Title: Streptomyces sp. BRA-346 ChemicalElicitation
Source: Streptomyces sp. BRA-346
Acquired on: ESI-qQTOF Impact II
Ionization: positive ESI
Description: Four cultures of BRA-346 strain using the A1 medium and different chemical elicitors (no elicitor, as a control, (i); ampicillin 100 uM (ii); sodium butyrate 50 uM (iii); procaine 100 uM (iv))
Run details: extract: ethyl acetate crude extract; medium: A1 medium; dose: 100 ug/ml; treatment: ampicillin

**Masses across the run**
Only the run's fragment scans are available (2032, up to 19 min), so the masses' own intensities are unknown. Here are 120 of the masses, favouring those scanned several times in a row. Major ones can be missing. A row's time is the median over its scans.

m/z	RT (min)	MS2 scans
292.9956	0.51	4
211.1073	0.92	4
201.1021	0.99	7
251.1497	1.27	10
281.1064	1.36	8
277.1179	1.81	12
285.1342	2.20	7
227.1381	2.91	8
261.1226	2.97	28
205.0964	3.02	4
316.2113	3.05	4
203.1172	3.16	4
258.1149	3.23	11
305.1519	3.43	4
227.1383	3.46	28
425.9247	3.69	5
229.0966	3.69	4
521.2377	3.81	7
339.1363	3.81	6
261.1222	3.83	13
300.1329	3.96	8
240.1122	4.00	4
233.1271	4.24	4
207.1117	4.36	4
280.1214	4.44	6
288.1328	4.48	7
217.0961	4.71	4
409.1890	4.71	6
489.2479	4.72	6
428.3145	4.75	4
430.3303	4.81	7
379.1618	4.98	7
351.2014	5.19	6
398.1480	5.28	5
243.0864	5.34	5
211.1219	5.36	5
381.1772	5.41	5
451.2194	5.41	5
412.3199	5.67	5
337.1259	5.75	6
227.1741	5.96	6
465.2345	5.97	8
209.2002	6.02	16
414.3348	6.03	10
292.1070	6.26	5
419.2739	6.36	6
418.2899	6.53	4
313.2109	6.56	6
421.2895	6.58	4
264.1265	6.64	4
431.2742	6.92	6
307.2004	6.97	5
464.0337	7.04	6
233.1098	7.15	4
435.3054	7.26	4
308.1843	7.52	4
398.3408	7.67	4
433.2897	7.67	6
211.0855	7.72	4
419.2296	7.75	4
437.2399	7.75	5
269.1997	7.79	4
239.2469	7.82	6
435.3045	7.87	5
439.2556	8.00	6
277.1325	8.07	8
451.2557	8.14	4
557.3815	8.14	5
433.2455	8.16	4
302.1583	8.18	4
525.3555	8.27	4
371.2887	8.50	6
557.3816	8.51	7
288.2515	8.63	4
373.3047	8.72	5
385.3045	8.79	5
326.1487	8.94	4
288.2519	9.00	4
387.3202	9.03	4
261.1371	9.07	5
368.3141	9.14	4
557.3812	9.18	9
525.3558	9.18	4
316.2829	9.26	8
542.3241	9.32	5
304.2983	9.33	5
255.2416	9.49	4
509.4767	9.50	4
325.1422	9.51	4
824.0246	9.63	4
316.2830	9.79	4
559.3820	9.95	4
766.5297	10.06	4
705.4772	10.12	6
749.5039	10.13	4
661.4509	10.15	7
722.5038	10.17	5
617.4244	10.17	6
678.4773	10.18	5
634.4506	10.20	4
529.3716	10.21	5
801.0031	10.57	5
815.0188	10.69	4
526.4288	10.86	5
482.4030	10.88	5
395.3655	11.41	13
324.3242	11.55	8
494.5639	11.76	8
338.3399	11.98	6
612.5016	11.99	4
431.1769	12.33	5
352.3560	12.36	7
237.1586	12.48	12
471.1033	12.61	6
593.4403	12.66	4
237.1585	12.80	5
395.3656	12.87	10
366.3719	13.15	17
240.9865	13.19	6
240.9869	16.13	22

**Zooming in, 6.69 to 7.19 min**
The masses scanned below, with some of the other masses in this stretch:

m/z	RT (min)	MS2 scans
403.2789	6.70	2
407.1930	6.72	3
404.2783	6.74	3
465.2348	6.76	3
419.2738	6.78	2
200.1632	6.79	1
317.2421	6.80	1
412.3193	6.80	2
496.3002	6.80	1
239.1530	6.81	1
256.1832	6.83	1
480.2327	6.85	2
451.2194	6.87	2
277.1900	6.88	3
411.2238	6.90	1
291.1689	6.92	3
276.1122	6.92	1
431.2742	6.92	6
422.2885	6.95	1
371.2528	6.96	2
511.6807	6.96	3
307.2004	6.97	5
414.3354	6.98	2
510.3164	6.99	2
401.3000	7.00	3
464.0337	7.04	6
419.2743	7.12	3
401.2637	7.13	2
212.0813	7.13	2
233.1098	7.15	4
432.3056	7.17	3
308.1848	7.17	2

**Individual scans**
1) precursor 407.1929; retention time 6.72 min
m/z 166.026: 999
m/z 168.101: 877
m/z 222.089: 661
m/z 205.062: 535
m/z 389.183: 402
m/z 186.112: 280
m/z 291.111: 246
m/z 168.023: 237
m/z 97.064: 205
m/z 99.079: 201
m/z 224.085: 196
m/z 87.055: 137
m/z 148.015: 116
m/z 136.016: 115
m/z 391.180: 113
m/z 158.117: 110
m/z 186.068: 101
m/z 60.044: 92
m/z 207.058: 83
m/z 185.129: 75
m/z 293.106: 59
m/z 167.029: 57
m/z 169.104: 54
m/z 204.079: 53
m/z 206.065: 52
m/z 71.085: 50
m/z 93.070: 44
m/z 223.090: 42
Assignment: Losses from the precursor: H2O to 389.183. Small ions: 97.064 C6H9O+, 87.055 C3H7N2O+, 71.085 C5H11+, 60.044 C2H6NO+. Candidate ion formulas, none certain: C16H31N4O6S+, score 0.08. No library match.

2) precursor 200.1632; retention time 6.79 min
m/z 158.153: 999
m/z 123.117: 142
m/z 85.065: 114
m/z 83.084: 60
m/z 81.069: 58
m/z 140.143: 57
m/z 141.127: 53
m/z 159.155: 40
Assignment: C11H22NO2+; most likely C11H21NO2 as [M+H]+. No structure assigned.
Structure candidates for C11H21NO2 [M+H]+, most likely first: N-(8-oxononyl)acetamide, CC(=O)CCCCCCCNC(C)=O: 0.07 | N-(7-oxononyl)acetamide, CCC(=O)CCCCCCNC(C)=O: 0.03 | not listed: 0.90
Peaks: 81.069: C6H9+ | 83.084: C6H11+ | 85.065: C5H9O+ | 123.117: C9H15+ (C2H7NO2 lost) | 140.143: C9H18N+ (C2H4O2 lost) | 141.127: C9H17O+ (C2H5NO lost) | 158.153: C9H20NO+ (C2H2O lost)

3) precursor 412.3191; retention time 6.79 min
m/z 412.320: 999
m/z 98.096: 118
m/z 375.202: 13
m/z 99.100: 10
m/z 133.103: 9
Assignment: The ion is C27H42NO2+.
Peaks: 98.096: C6H12N+ | 412.320: C27H42NO2+ (precursor)

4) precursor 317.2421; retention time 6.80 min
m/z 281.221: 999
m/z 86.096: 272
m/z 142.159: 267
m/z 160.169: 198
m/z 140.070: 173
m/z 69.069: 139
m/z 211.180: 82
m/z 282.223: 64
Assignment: C16H33N2O4+; most likely C16H32N2O4 as [M+H]+. No structure assigned. Class: Carboxylic acids and derivatives.
Peaks: 69.069: C5H9+ | 86.096: C5H12N+ | 140.070: C7H10NO2+ | 142.159: C9H20N+ | 160.169: C9H22NO+ | 211.180: C12H23N2O+ | 281.221: C16H29N2O2+ (2 H2O lost)

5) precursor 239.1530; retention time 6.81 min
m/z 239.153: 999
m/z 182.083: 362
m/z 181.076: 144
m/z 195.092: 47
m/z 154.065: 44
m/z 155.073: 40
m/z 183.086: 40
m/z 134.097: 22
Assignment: The ion is C16H19N2+.
Peaks: 155.073: C11H9N+• | 181.076: C12H9N2+ (C4H10 lost) | 182.083: C12H10N2+• | 195.092: C13H11N2+ (C3H8 lost) | 239.153: C16H19N2+ (precursor)

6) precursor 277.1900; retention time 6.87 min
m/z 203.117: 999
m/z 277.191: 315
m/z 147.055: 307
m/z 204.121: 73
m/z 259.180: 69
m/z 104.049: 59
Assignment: C16H25N2O2+; most likely C16H24N2O2 as [M+H]+. No structure assigned.
Structure candidates for C16H24N2O2 [M+H]+, most likely first: CCCCN(CCCC)C(=N)c1ccccc1C(=O)O (in silico): 0.14 | CCCCN(C=Nc1ccccc1C(=O)O)CCCC (in silico): 0.05 | 3,3-dibutoxyisoindol-1-amine, CCCCOC1(OCCCC)N=C(N)c2ccccc21: 0.04 | not listed: 0.77
Peaks: 104.049: C7H6N+ | 147.055: C8H7N2O+ | 203.117: C12H15N2O+ (C4H10O lost) | 259.180: C16H23N2O+ (H2O lost) | 277.191: C16H25N2O2+ (precursor)

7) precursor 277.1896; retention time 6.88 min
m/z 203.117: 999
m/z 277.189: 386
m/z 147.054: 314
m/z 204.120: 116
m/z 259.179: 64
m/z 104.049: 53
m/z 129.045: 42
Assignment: C16H25N2O2+; most likely C16H24N2O2 as [M+H]+. No structure assigned.
Structure candidates for C16H24N2O2 [M+H]+, most likely first: CCCCN(CCCC)C(=N)c1ccccc1C(=O)O (in silico): 0.14 | CCCCN(C=Nc1ccccc1C(=O)O)CCCC (in silico): 0.05 | 3,3-dibutoxyisoindol-1-amine, CCCCOC1(OCCCC)N=C(N)c2ccccc21: 0.04 | not listed: 0.77
Peaks: 104.049: C7H6N+ | 129.045: C8H5N2+ | 147.054: C8H7N2O+ | 203.117: C12H15N2O+ (C4H10O lost) | 259.179: C16H23N2O+ (H2O lost) | 277.189: C16H25N2O2+ (precursor)

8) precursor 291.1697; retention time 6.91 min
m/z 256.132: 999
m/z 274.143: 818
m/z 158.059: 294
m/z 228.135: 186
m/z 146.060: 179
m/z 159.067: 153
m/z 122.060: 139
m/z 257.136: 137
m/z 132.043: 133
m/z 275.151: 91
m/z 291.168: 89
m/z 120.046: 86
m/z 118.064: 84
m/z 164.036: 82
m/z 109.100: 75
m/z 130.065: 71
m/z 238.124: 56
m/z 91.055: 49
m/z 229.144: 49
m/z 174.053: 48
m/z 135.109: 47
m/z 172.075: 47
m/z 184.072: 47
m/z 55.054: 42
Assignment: The ion is C16H23N2O3+.
Peaks: 55.054: C4H7+ | 91.055: C7H7+ | 109.100: C8H13+ | 118.064: C8H8N+ | 122.060: C7H8NO+ | 130.065: C9H8N+ | 132.043: C8H6NO+ | 146.060: C9H8NO+ | 158.059: C10H8NO+ | 159.067: C10H9NO+• | 172.075: C11H10NO+ | 174.053: C10H8NO2+ | 256.132: C16H18NO2+ (H2O + NH3 lost) | 274.143: C16H20NO3+ (NH3 lost) | 291.168: C16H23N2O3+ (precursor)

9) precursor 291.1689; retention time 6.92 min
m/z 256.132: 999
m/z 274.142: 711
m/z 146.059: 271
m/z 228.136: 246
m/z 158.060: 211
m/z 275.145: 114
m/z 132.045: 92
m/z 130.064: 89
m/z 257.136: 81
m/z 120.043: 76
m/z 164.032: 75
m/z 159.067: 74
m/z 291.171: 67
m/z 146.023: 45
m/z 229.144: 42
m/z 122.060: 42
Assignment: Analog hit: Microsphaerone C 120103 | NC(=O)c1c[nH]c(C=CCCCCCCCCC(=O)O)cc1=O | [M+H]+ | delta -30.0106 | -CH2O. Ion C16H23N2O3+, neutral C16H22N2O3. Treat the relationship as a lead only.
Peaks: 130.064: C9H8N+ | 132.045: C8H6NO+ | 146.059: C9H8NO+ | 158.060: C10H8NO+ | 228.136: C15H18NO+ (CH5NO2 lost) | 256.132: C16H18NO2+ (H2O + NH3 lost) | 274.142: C16H20NO3+ (NH3 lost) | 291.171: C16H23N2O3+ (precursor)

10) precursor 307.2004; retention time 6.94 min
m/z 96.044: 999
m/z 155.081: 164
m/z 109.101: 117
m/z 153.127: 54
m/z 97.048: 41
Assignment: Tentative composition C17H27N2O3+.
Peaks: 96.044: C5H6NO+ | 109.101: C8H13+ | 153.127: C10H17O+ | 155.081: C7H11N2O2+

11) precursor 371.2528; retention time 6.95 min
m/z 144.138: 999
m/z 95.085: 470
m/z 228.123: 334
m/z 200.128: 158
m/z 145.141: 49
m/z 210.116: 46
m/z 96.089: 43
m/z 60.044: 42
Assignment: C19H35N2O5+; most likely C19H34N2O5 as [M+H]+. No structure assigned.
Peaks: 60.044: C2H6NO+ | 95.085: C7H11+ | 144.138: C8H18NO+ | 200.128: C10H18NO3+ | 228.123: C11H18NO4+

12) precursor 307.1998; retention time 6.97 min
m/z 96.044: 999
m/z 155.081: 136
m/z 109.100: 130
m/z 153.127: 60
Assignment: Tentative composition C17H27N2O3+.
Peaks: 96.044: C5H6NO+ | 109.100: C8H13+ | 153.127: C10H17O+ | 155.081: C7H11N2O2+

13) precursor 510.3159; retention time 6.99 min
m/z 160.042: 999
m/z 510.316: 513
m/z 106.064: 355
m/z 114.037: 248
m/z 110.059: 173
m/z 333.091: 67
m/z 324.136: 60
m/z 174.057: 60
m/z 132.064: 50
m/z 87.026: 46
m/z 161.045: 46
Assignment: Small ions: 110.059 C6H8NO+, 106.064 C7H8N+. No formula scored well. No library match.

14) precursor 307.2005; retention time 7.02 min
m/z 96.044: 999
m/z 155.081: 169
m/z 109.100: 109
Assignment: Tentative composition C17H27N2O3+.
Peaks: 96.044: C5H6NO+ | 109.100: C8H13+ | 155.081: C7H11N2O2+

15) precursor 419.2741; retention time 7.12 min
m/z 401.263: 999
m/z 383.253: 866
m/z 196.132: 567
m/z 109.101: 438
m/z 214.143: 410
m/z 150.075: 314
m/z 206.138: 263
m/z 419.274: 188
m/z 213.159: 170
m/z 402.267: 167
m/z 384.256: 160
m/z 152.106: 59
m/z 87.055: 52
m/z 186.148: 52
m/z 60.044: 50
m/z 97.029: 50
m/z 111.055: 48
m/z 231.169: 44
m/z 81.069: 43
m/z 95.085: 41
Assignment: Tentative composition C20H39N2O7+.
Peaks: 60.044: C2H6NO+ | 81.069: C6H9+ | 87.055: C3H7N2O+ | 95.085: C7H11+ | 97.029: C5H5O2+ | 109.101: C8H13+ | 111.055: C5H7N2O+ | 150.075: C5H12NO4+ | 152.106: C9H14NO+ | 186.148: C10H20NO2+ | 196.132: C11H18NO2+ | 206.138: C9H20NO4+ | 213.159: C11H21N2O2+ | 214.143: C11H20NO3+ | 231.169: C11H23N2O3+ | 383.253: C20H35N2O5+ (2 H2O lost) | 401.263: C20H37N2O6+ (H2O lost) | 419.274: C20H39N2O7+ (precursor)

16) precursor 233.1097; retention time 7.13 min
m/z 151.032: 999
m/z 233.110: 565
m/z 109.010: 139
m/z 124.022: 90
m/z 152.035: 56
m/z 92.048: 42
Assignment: Likely N-Cyclohexyl-1,3-benzothiazol-2-amine, c1ccc2sc(NC3CCCCC3)nc2c1 (C13H16N2S, [M+H]+).
Structure candidates for C13H16N2S [M+H]+, most likely first: N-Cyclohexyl-1,3-benzothiazol-2-amine, c1ccc2sc(NC3CCCCC3)nc2c1: 0.77 | not listed: 0.23
Peaks: 109.010: C6H5S+ | 124.022: C6H6NS+ | 151.032: C7H7N2S+ from *Nc1nc2ccccc2s1 | 233.110: C13H17N2S+ (precursor)

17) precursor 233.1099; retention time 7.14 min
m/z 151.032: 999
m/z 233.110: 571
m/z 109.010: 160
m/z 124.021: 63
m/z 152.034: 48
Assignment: Putatively N-Cyclohexyl-1,3-benzothiazol-2-amine (C13H16N2S, [M+H]+): c1ccc2sc(NC3CCCCC3)nc2c1 A positional isomer or stereoisomer could give the same spectrum.
Peaks: 109.010: C6H5S+ | 124.021: C6H6NS+ | 151.032: C7H7N2S+ from *Nc1nc2ccccc2s1 | 233.110: C13H17N2S+ (precursor)

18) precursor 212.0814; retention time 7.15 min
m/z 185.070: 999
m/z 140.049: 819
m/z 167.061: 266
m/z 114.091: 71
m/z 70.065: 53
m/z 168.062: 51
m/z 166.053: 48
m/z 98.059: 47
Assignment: C12H10N3O+; most likely C12H9N3O as [M+H]+. No structure assigned.
Structure candidates for C12H9N3O [M+H]+, most likely first: 9H-Pyrido[3,4-b]indole-1-carboxamide, NC(=O)c1nccc2c1[nH]c1ccccc12: 0.32 | 9H-pyrido[3,4-b]indole-3-carboxamide, NC(=O)c1cc2c(cn1)[nH]c1ccccc12: 0.11 | 1H-indeno[1,2-b]pyrazine-2-carboxamide, NC(=O)c1cnc2c3ccccc3cc-2[nH]1: 0.05 | not listed: 0.52
Peaks: 140.049: C10H6N+ (C2H4N2O lost) | 185.070: C11H9N2O+ (HCN lost)

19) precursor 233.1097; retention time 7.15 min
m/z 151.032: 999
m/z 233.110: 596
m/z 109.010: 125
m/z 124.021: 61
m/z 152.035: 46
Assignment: C13H16N2S, seen as [M+H]+. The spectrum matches N-Cyclohexyl-1,3-benzothiazol-2-amine, c1ccc2sc(NC3CCCCC3)nc2c1 (MSI level 2).
Peaks: 109.010: C6H5S+ | 124.021: C6H6NS+ | 151.032: C7H7N2S+ from *Nc1nc2ccccc2s1 | 233.110: C13H17N2S+ (precursor)

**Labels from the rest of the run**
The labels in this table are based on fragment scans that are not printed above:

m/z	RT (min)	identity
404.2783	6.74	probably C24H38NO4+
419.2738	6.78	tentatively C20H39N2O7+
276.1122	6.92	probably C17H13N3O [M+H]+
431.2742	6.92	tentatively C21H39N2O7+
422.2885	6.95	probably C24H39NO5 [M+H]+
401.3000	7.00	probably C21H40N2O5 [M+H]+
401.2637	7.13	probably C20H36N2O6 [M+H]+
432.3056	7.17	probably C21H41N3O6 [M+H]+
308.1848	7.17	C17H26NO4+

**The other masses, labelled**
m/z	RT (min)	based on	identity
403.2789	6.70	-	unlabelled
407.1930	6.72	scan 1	unlabelled
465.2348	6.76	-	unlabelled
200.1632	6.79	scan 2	probably C11H21NO2 [M+H]+
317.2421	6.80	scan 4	probably C16H32N2O4 [M+H]+
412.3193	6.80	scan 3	C27H42NO2+
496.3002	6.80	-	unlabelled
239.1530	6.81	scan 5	C16H19N2+
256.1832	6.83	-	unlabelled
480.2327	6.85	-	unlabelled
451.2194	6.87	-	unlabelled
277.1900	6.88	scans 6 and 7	probably C16H24N2O2 [M+H]+
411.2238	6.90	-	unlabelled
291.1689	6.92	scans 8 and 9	probably C16H22N2O3 [M+H]+
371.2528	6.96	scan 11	probably C19H34N2O5 [M+H]+
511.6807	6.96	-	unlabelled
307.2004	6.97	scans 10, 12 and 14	tentatively C17H27N2O3+
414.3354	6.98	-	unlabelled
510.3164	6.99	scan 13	unlabelled
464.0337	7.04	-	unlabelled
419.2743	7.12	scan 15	tentatively C20H39N2O7+
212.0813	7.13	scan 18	probably C12H9N3O [M+H]+
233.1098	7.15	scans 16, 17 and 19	likely N-Cyclohexyl-1,3-benzothiazol-2-amine, C13H16N2S [M+H]+, usually a lab contaminant